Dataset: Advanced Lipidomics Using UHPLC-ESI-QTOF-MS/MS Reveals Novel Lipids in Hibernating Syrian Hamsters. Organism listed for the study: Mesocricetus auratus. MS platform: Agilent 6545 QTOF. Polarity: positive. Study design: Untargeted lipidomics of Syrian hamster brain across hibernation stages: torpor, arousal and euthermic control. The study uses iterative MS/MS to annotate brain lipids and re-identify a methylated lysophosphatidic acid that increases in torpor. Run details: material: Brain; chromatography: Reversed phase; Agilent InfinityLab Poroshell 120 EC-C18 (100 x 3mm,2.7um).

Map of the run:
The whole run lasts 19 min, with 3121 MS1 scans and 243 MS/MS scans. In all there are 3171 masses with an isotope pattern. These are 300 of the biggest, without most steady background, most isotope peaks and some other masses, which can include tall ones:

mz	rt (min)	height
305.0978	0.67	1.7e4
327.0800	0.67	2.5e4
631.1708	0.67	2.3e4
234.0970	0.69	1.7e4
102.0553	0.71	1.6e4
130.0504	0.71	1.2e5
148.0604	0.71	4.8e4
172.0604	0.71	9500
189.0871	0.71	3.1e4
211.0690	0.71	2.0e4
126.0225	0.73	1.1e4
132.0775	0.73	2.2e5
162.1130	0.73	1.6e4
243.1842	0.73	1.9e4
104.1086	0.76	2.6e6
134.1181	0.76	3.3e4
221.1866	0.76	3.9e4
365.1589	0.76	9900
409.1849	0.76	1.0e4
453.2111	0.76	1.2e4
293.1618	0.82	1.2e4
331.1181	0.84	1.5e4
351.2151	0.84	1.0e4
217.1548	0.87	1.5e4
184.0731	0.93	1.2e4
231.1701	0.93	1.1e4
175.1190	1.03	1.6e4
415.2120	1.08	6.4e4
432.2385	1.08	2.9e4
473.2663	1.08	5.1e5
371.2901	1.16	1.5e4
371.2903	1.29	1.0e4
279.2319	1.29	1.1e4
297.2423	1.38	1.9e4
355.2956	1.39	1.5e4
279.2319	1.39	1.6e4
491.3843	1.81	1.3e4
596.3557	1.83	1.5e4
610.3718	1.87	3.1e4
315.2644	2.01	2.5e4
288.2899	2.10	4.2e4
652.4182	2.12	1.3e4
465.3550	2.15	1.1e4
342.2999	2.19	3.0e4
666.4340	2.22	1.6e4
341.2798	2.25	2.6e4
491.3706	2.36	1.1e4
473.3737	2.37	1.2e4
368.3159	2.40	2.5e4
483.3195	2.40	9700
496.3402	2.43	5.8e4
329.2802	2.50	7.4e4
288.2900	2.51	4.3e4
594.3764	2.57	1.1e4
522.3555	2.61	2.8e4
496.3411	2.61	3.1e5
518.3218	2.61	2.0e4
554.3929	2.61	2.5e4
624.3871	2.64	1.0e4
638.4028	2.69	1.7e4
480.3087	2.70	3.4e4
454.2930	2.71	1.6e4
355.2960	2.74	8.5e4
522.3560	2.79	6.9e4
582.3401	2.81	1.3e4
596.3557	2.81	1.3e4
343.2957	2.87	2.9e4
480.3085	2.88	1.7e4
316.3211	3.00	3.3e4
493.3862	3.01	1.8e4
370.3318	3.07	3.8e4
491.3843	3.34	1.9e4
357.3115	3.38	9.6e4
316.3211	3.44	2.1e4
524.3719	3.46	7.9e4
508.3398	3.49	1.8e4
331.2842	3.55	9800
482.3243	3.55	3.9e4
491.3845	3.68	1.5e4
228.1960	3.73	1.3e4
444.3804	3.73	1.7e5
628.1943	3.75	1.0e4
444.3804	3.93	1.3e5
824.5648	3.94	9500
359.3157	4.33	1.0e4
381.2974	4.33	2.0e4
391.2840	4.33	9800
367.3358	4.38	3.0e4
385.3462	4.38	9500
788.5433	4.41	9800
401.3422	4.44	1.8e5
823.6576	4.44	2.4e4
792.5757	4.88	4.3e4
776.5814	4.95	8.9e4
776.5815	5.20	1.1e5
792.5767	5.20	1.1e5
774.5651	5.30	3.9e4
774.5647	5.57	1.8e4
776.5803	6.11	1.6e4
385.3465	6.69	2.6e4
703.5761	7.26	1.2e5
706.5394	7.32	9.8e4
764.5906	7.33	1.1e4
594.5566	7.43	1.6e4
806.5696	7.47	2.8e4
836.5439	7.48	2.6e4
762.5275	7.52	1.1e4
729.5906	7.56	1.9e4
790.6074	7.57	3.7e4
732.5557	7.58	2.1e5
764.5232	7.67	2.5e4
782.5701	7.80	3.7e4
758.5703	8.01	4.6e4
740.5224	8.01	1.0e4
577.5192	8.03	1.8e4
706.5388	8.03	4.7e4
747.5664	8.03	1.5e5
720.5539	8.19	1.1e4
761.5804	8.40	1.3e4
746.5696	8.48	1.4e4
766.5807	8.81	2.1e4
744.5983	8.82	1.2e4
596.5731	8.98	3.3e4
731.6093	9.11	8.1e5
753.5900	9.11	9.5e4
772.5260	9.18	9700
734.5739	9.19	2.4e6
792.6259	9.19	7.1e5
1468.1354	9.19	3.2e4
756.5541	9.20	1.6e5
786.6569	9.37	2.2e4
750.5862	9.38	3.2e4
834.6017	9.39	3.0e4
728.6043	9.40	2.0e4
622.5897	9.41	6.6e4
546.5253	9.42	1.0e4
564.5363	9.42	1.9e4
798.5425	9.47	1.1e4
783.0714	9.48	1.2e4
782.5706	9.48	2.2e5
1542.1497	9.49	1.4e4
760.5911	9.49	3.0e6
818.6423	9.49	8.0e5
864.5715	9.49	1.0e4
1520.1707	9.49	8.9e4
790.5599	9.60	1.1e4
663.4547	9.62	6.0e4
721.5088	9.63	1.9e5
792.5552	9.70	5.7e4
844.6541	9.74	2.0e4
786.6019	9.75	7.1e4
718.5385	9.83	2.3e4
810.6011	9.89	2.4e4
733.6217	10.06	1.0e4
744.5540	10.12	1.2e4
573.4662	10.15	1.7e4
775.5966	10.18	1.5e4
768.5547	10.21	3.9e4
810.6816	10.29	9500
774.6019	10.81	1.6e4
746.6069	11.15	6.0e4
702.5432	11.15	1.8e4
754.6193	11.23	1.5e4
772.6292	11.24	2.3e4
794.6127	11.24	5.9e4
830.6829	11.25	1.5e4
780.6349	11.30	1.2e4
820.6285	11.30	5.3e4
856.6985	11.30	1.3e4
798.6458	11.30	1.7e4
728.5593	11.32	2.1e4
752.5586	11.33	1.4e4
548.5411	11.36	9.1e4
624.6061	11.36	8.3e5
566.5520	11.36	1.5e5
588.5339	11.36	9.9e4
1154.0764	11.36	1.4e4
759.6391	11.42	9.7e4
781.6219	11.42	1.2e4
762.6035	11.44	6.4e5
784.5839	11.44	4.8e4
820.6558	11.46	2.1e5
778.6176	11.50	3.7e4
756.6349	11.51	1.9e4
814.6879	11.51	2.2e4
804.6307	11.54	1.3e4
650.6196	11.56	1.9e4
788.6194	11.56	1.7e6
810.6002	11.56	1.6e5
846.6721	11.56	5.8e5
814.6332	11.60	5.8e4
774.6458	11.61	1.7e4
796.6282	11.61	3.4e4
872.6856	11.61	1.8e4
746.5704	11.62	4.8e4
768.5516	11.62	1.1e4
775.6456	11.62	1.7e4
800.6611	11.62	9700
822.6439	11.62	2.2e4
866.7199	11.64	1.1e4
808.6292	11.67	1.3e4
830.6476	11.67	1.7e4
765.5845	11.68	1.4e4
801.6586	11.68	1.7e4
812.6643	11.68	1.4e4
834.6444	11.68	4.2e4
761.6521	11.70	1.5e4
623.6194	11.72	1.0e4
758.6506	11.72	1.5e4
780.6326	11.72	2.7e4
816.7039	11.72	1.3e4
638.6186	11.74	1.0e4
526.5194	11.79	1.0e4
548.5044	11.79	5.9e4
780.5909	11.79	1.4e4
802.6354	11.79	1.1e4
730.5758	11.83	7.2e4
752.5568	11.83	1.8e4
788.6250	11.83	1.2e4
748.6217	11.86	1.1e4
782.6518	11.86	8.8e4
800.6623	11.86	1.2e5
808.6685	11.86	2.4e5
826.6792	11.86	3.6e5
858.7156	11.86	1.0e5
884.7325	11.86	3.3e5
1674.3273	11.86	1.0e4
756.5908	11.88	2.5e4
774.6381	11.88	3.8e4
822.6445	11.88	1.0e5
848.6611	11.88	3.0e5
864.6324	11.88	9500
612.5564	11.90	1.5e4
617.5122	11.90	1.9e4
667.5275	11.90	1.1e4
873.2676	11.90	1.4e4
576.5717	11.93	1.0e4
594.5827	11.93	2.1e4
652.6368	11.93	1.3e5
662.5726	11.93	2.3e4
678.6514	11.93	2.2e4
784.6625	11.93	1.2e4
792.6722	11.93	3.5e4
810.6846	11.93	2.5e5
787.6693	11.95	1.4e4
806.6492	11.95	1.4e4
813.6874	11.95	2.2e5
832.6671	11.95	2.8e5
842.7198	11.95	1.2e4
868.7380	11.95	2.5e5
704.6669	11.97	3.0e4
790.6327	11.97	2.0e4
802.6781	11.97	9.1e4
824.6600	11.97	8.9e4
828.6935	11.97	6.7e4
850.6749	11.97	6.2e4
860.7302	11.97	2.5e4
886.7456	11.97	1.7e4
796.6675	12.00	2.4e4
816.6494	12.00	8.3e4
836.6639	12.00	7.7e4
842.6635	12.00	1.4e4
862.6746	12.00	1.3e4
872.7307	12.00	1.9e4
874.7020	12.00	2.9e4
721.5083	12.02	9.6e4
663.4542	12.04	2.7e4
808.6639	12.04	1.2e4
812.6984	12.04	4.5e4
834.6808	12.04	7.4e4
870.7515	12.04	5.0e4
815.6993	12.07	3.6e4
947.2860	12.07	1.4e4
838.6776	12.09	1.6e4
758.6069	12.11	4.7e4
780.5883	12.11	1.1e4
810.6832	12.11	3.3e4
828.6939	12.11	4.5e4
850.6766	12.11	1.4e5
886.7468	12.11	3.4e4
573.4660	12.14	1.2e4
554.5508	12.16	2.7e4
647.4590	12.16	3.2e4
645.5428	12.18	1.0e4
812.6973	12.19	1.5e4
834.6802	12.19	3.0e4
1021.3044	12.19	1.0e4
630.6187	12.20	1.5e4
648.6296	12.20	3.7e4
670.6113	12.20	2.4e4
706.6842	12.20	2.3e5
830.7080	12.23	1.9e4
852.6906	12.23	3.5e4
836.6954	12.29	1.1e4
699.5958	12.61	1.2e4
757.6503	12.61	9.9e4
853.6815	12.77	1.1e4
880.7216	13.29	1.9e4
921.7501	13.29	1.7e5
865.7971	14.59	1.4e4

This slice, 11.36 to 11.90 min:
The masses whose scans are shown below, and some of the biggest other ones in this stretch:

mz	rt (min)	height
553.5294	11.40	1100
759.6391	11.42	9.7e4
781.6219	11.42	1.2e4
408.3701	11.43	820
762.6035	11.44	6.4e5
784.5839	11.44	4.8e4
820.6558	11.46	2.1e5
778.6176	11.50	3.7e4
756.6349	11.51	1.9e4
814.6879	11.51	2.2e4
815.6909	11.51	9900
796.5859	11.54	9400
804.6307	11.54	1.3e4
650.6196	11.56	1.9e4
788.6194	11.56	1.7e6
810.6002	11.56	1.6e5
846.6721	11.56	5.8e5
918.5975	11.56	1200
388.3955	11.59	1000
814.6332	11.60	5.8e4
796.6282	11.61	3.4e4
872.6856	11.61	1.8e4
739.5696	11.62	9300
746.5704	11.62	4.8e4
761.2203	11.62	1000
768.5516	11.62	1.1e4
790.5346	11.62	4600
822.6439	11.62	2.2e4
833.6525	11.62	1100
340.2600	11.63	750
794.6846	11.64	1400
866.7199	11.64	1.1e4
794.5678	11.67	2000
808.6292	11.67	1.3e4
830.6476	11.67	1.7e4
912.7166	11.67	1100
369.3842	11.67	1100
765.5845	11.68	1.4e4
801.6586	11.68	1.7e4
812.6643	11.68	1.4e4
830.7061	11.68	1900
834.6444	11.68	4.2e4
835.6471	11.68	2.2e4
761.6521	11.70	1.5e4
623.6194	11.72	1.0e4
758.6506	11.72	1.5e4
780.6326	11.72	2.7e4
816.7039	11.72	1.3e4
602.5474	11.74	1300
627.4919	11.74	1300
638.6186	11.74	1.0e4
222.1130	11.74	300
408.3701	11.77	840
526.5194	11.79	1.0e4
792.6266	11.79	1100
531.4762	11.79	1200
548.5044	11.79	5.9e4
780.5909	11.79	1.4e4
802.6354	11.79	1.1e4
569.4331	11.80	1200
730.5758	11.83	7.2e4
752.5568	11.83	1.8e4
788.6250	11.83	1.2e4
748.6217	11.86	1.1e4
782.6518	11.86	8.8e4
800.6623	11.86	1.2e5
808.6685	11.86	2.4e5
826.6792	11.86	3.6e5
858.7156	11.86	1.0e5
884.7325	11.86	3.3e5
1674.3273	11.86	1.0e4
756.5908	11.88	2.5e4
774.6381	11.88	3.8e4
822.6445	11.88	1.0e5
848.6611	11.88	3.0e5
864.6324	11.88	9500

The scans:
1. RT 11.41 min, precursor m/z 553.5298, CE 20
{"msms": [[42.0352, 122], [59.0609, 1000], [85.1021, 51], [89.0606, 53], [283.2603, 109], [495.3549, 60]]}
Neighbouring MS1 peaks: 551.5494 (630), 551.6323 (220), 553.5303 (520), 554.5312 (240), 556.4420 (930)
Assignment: Ranked ion formulas (unconfirmed): C34H69N2O3+, score 0.86. Top candidate: [M+H]+ of C34H68N2O3. Assuming C34H69N2O3+: assigned product ions: 283.2603 C18H35O2+, 85.1021 C6H13+, 59.0609 C2H7N2+, 42.0352 C2H4N+. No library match.

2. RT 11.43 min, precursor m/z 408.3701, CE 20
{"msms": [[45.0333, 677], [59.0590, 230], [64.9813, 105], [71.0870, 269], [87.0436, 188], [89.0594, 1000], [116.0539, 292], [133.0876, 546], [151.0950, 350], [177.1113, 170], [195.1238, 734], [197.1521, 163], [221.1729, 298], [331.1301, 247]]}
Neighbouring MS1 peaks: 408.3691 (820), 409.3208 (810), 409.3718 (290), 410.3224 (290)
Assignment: [M+NH4]+ of C22H46O5; a weak lead is 2-[2-[2-(2-tetradecoxyethoxy)ethoxy]ethoxy]ethanol, CCCCCCCCCCCCCCOCCOCCOCCOCCO or something close to it. Confidence 0.58. Class: Organooxygen compounds.
Peak formulas, by exact mass: m/z 221.1729 C11H25O4+ (loss of C11H25NO) | m/z 197.1521 C12H21O2+ | m/z 195.1238 C8H19O5+ | m/z 151.0950 C6H15O4+ | m/z 87.0436 C4H7O2+ | m/z 71.0870 C5H11+ | m/z 45.0333 C2H5O+

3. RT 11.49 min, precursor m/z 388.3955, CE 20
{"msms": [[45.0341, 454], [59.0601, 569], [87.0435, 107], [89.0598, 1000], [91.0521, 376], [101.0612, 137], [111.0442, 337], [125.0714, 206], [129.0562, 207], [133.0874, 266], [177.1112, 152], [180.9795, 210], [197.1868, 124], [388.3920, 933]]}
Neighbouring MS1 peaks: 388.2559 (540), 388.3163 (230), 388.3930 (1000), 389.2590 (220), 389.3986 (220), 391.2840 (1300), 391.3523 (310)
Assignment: Small ions: 101.0612 C5H9O2+, 89.0598 C4H9O2+, 87.0435 C4H7O2+, 59.0601 C2H7N2+, 45.0341 C2H5O+. Commonly read as 89.0598 (polyethylene glycol unit), though other structures fit. Formula: undetermined. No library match.

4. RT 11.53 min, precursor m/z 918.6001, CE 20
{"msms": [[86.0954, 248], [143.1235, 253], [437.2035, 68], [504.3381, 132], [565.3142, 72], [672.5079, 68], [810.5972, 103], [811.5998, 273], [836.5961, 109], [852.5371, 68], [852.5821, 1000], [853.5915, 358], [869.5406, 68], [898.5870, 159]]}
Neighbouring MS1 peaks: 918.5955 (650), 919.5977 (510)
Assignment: Losses from the precursor: HF to 898.5870. Small ions: 86.0954 C5H12N+. Commonly read as 86.0954 (leucine or isoleucine immonium), though other structures fit. Formula: undetermined. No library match.

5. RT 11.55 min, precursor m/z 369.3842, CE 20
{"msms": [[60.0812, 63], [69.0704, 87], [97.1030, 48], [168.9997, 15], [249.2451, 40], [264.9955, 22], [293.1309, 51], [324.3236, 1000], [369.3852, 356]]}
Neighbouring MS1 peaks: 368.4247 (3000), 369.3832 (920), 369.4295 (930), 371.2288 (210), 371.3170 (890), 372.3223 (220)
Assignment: Tentative composition C23H49N2O+. A better scan would help confirm this. Confidence 0.70. The spectrum may be mixed.
Chance of each structure for C23H48N2O [M+H]+: 24% Stearamidopropyl dimethylamine, CCCCCCCCCCCCCCCCCC(=O)NCCCN(C)C | 5% N-[3-(dimethylamino)propyl]-16-methylheptadecanamide, CC(C)CCCCCCCCCCCCCCC(=O)NCCCN(C)C | 71% none of these
Peak formulas, by exact mass: m/z 369.3852 C23H49N2O+ precursor | m/z 324.3236 C21H42NO+ (loss of C2H7N) | m/z 69.0704 C5H9+ | m/z 60.0812 C3H10N+

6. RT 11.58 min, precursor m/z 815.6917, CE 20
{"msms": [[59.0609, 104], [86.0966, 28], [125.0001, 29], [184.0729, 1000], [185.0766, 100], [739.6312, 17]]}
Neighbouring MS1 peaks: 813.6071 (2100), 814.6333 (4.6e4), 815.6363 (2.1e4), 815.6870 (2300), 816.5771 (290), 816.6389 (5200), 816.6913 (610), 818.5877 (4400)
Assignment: C47H96N2O6P+; most likely C47H95N2O6P as [M+H]+. No structure assigned. Confidence 0.95.
Peak formulas, by exact mass: m/z 184.0729 C5H15NO4P+ | m/z 59.0609 C2H7N2+

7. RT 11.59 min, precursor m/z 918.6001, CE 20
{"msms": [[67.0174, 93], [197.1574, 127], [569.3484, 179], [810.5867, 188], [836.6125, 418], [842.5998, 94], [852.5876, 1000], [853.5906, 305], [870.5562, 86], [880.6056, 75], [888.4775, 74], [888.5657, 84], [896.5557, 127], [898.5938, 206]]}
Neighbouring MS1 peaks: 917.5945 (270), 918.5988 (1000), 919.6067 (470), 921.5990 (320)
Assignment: Losses from the precursor: HF to 898.5938. Formula: undetermined. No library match.

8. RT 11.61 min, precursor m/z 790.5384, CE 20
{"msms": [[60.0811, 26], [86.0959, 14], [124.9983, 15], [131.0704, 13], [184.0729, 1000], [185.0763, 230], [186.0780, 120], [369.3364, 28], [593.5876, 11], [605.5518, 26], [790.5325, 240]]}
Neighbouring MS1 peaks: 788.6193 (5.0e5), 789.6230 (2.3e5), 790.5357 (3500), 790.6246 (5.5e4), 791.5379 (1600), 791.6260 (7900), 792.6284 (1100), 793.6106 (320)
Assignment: Tentative composition C45H77NO8P+.
Peak formulas, by exact mass: m/z 790.5325 C45H77NO8P+ precursor | m/z 184.0729 C5H15NO4P+

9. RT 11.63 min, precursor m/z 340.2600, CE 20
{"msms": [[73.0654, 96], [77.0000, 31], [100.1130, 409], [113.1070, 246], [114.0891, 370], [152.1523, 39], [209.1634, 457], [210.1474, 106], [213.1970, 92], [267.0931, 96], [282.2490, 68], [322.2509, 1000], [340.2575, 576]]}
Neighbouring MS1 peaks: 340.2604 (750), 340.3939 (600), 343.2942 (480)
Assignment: C18H34N3O3+; most likely C18H33N3O3 as [M+H]+. No structure assigned. Confidence 0.80.
Chance of each structure for C18H33N3O3 [M+H]+: 20% O=C1CCCCCNC(=O)CCCCCNC(=O)CCCCCN1 | 15% O=C1CCCCCNC(=O)CCCCC(=O)NCCCCCCN1 (in silico) | 65% none of these
Peak formulas, by exact mass: m/z 340.2575 C18H34N3O3+ precursor | m/z 322.2509 C18H32N3O2+ (loss of H2O) | m/z 213.1970 C12H25N2O+ (loss of C6H9NO2) | m/z 210.1474 C12H20NO2+ (loss of C6H14N2O) | m/z 209.1634 C12H21N2O+ (loss of C6H13NO2) | m/z 113.1070 C6H13N2+ | m/z 100.1130 C6H14N+ | m/z 73.0654 C4H9O+

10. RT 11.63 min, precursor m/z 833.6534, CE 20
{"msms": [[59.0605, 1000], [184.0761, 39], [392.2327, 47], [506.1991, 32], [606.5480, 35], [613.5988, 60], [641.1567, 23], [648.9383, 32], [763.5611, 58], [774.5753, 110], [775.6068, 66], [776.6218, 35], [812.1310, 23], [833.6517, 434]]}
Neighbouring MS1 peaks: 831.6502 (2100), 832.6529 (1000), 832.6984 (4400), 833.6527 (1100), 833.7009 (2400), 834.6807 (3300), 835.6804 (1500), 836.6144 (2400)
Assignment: Small ions: 59.0605 C2H7N2+. Formula: undetermined. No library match. The spectrum may be mixed.

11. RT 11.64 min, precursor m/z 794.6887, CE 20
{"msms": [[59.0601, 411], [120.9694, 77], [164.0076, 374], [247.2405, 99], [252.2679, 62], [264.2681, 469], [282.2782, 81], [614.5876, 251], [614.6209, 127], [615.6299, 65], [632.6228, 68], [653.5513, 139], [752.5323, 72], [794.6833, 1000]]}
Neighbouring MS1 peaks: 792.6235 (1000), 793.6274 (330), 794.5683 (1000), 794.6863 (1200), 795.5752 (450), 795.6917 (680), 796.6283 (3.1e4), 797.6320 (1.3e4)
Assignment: Losses from the precursor: C6H12O6 to 614.6209. Small ions: 59.0601 C2H7N2+. Formula: undetermined. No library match.

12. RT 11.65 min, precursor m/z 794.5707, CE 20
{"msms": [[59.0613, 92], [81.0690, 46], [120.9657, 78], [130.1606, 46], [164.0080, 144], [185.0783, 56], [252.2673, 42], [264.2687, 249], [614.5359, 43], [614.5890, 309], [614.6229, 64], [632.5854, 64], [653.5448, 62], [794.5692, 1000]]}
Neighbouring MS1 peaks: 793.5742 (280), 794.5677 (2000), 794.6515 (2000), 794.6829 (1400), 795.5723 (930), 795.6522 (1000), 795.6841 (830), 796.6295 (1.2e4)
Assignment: Small ions: 130.1606 C8H20N+, 59.0613 C2H7N2+. Formula: undetermined. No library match. The spectrum may be mixed.

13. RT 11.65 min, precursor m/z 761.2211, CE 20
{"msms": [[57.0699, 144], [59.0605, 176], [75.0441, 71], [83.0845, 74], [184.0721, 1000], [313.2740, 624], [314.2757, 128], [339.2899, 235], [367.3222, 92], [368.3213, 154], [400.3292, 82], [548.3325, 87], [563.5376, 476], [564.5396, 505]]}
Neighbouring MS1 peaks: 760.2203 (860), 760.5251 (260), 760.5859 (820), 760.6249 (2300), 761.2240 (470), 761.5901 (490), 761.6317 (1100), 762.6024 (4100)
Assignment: Small ions: 83.0845 C6H11+, 75.0441 C3H7O2+, 59.0605 C2H7N2+, 57.0699 C4H9+. Formula: undetermined. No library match. The spectrum may be mixed.

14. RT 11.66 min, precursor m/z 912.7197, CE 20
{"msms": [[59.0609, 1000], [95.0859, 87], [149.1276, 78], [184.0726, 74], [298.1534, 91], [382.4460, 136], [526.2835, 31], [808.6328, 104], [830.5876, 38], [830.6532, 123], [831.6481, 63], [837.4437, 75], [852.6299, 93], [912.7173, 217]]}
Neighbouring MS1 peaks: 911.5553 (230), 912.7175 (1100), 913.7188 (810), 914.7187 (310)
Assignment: Small ions: 95.0859 C7H11+, 59.0609 C2H7N2+. Formula: undetermined. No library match.

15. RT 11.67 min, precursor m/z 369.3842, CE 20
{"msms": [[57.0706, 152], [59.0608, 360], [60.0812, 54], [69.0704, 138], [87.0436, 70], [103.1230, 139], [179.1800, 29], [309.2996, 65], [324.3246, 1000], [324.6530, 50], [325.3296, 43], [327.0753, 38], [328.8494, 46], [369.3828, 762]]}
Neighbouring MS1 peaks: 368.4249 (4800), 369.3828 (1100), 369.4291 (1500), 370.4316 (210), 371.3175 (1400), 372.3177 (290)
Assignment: Tentative composition C23H49N2O+. Confidence 0.71. The spectrum may be mixed.
Chance of each structure for C23H48N2O [M+H]+: 39% Stearamidopropyl dimethylamine, CCCCCCCCCCCCCCCCCC(=O)NCCCN(C)C | 8% N-[3-(dimethylamino)propyl]-16-methylheptadecanamide, CC(C)CCCCCCCCCCCCCCC(=O)NCCCN(C)C | 53% none of these
Peak formulas, by exact mass: m/z 369.3828 C23H49N2O+ precursor | m/z 324.3246 C21H42NO+ (loss of C2H7N) | m/z 103.1230 C5H15N2+ | m/z 69.0704 C5H9+ | m/z 60.0812 C3H10N+ | m/z 59.0608 C2H7N2+ | m/z 57.0706 C4H9+

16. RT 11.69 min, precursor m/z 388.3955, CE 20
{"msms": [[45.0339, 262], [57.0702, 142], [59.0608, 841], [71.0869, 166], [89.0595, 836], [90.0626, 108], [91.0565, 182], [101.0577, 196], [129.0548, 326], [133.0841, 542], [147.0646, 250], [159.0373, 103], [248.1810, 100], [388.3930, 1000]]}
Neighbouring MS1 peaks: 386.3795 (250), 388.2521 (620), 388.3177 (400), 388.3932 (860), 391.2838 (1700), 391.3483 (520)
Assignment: Small ions: 89.0595 C4H9O2+, 71.0869 C5H11+, 59.0608 C2H7N2+, 57.0702 C4H9+, 45.0339 C2H5O+. Commonly read as 89.0595 (polyethylene glycol unit), though other structures fit. Formula: undetermined. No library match. The spectrum may be mixed.

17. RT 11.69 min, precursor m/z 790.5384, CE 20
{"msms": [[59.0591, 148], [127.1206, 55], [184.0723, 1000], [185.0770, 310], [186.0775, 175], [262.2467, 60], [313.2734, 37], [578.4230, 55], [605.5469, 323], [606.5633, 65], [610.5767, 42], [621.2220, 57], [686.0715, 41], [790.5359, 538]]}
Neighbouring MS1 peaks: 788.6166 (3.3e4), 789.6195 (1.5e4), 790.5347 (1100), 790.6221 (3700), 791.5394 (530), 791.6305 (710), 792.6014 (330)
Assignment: Tentative composition C45H77NO8P+. The spectrum may be mixed.
Peak formulas, by exact mass: m/z 790.5359 C45H77NO8P+ precursor | m/z 606.5633 C42H72NO+ (loss of C3H5O7P) | m/z 184.0723 C5H15NO4P+

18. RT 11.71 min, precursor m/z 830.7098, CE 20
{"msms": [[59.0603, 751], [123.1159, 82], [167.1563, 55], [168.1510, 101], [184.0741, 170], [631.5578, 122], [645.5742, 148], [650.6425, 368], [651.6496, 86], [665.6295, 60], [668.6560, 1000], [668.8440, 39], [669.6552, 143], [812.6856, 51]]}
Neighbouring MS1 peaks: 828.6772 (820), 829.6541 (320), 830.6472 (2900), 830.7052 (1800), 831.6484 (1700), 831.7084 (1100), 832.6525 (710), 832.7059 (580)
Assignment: Losses from the precursor: C6H10O5 to 668.6560, C6H12O6 to 650.6425. Small ions: 59.0603 C2H7N2+. Formula: undetermined. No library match. The spectrum may be mixed.

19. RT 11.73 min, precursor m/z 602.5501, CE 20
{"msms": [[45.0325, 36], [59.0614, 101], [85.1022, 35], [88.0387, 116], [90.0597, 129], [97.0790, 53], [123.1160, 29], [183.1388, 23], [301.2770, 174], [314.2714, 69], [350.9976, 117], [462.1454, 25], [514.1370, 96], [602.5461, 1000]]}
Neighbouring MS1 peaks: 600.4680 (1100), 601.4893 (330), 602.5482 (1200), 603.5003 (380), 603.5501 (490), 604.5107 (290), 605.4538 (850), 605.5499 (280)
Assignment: Tentative composition C37H73NNaO3+. Another ion of the same compound would help confirm this.

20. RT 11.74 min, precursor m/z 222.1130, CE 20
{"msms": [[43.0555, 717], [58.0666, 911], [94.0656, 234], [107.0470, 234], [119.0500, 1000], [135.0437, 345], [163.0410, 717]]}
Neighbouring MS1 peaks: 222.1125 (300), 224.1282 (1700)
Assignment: Composition C12H16NO3+; not identified further. Confidence 1.00.
Peak formulas, by exact mass: m/z 135.0437 C8H7O2+ (loss of C4H9NO) | m/z 119.0500 C8H7O+ (loss of C4H9NO2) | m/z 94.0656 C6H8N+ (loss of C6H8O3) | m/z 58.0666 C3H8N+ (loss of C9H8O3) | m/z 43.0555 C3H7+ (loss of C9H9NO3)

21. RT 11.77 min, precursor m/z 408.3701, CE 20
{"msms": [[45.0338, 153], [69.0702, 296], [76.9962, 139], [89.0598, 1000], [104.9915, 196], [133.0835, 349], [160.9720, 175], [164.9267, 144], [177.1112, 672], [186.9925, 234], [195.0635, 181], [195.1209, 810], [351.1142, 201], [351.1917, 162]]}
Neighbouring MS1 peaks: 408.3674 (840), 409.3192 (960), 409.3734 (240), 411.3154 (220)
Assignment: Small ions: 89.0598 C4H9O2+, 69.0702 C5H9+, 45.0338 C2H5O+. Commonly read as 89.0598 (polyethylene glycol unit), though other structures fit. Formula: undetermined. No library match.

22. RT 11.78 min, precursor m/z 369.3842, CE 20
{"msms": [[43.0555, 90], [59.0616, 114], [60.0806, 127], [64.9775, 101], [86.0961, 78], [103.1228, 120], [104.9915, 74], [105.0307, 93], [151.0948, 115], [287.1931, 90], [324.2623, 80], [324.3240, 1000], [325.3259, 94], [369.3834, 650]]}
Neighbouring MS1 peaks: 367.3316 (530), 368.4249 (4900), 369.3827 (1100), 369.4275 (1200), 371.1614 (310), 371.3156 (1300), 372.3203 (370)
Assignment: Tentative composition C23H49N2O+. Confidence 0.53. The spectrum may be mixed.
Chance of each structure for C23H48N2O [M+H]+: 39% Stearamidopropyl dimethylamine, CCCCCCCCCCCCCCCCCC(=O)NCCCN(C)C | 6% N-[3-(dimethylamino)propyl]-16-methylheptadecanamide, CC(C)CCCCCCCCCCCCCCC(=O)NCCCN(C)C | 55% none of these
Peak formulas, by exact mass: m/z 369.3834 C23H49N2O+ precursor | m/z 324.3240 C21H42NO+ (loss of C2H7N) | m/z 103.1228 C5H15N2+ | m/z 86.0961 C5H12N+ | m/z 60.0806 C3H10N+ | m/z 59.0616 C2H7N2+ | m/z 43.0555 C3H7+

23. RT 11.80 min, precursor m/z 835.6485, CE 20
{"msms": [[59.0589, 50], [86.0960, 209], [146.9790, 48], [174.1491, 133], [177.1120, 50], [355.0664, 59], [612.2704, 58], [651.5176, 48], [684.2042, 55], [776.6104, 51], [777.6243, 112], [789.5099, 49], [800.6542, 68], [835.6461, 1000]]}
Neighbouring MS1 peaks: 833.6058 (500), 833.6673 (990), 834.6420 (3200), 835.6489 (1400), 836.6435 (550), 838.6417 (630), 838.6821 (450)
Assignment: Small ions: 86.0960 C5H12N+, 59.0589 C2H7N2+. Commonly read as 86.0960 (leucine or isoleucine immonium), though other structures fit. Formula: undetermined. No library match.

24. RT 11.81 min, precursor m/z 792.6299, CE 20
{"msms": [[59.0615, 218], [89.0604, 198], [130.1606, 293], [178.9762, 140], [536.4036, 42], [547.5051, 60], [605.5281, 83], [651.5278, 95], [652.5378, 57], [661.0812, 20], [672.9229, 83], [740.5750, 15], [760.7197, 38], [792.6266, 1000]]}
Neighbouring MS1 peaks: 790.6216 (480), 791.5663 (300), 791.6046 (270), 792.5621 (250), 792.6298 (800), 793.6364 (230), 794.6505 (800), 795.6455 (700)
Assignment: Small ions: 130.1606 C8H20N+, 89.0604 C4H9O2+, 59.0615 C2H7N2+. Commonly read as 89.0604 (polyethylene glycol unit), though other structures fit. Formula: undetermined. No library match.

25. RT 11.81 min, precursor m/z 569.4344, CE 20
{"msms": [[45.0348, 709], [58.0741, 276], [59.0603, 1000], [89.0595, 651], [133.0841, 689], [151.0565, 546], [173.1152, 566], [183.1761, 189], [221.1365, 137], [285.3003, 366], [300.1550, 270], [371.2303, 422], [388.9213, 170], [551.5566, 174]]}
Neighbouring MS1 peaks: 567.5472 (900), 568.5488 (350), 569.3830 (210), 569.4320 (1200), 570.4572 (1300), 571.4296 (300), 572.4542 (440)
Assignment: Small ions: 89.0595 C4H9O2+, 59.0603 C2H7N2+, 45.0348 C2H5O+. Commonly read as 89.0595 (polyethylene glycol unit), though other structures fit. Formula: undetermined. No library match.

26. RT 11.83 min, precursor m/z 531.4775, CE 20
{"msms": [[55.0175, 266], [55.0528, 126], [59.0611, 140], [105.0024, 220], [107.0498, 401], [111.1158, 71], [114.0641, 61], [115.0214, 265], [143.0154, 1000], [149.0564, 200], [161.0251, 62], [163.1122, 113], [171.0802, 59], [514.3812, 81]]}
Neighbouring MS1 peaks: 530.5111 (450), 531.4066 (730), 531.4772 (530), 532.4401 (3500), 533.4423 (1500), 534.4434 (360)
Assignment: Small ions: 114.0641 C4H8N3O+, 111.1158 C8H15+, 59.0611 C2H7N2+, 55.0528 C4H7+, 55.0175 C3H3O+. Formula: undetermined. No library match. The spectrum may be mixed.

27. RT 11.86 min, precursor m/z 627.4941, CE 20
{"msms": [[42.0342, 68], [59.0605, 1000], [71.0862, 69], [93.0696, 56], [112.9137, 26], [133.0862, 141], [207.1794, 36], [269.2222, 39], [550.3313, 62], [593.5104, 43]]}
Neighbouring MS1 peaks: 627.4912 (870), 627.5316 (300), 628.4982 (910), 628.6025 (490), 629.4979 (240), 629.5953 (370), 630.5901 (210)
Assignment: Small ions: 71.0862 C5H11+, 59.0605 C2H7N2+, 42.0342 C2H4N+. Formula: undetermined. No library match.

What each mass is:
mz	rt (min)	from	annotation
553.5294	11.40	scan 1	no label
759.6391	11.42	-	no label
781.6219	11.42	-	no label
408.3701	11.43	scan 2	tentatively 2-[2-[2-(2-tetradecoxyethoxy)ethoxy]ethoxy]ethanol or an isomer, C22H46O5 [M+NH4]+, usually a lab contaminant
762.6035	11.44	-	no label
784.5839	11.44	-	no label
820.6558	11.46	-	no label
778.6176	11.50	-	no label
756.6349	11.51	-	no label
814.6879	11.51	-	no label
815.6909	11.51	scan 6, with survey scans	probably an isotope peak of 814.6879, and not the ion that its scan alone suggests
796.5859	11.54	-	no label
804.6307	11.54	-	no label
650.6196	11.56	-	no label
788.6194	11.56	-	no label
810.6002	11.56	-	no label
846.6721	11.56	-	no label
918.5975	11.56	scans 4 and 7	no label
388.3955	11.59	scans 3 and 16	no label
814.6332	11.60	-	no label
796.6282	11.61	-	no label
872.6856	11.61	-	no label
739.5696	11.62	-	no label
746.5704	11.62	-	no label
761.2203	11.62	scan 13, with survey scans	probably an isotope peak of 758.2216
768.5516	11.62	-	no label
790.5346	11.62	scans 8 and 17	tentatively C45H77NO8P+
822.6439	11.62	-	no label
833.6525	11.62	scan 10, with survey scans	probably an isotope peak of 830.6476
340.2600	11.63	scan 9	probably C18H33N3O3 [M+H]+
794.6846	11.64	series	likely a PEG-type polymer or detergent, in a series 44.026 Da apart in neutral mass
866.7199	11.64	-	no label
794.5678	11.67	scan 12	no label
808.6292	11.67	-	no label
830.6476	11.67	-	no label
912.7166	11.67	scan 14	no label
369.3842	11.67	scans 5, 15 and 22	tentatively C23H49N2O+ (the spectrum may be mixed)
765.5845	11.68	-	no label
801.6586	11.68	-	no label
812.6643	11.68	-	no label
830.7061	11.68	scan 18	no label
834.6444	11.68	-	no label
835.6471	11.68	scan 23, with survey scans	probably an isotope peak of 834.6444
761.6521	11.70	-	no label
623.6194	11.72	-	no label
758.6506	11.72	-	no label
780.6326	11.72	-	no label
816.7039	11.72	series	likely a PEG-type polymer or detergent, in a series 44.026 Da apart in neutral mass
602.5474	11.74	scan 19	tentatively C37H73NNaO3+
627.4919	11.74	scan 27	no label
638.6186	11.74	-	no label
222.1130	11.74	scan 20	C12H16NO3+
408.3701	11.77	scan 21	no label
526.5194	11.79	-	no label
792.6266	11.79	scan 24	no label
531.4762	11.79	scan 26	no label
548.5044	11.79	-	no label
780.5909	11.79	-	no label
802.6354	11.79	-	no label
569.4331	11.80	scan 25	no label
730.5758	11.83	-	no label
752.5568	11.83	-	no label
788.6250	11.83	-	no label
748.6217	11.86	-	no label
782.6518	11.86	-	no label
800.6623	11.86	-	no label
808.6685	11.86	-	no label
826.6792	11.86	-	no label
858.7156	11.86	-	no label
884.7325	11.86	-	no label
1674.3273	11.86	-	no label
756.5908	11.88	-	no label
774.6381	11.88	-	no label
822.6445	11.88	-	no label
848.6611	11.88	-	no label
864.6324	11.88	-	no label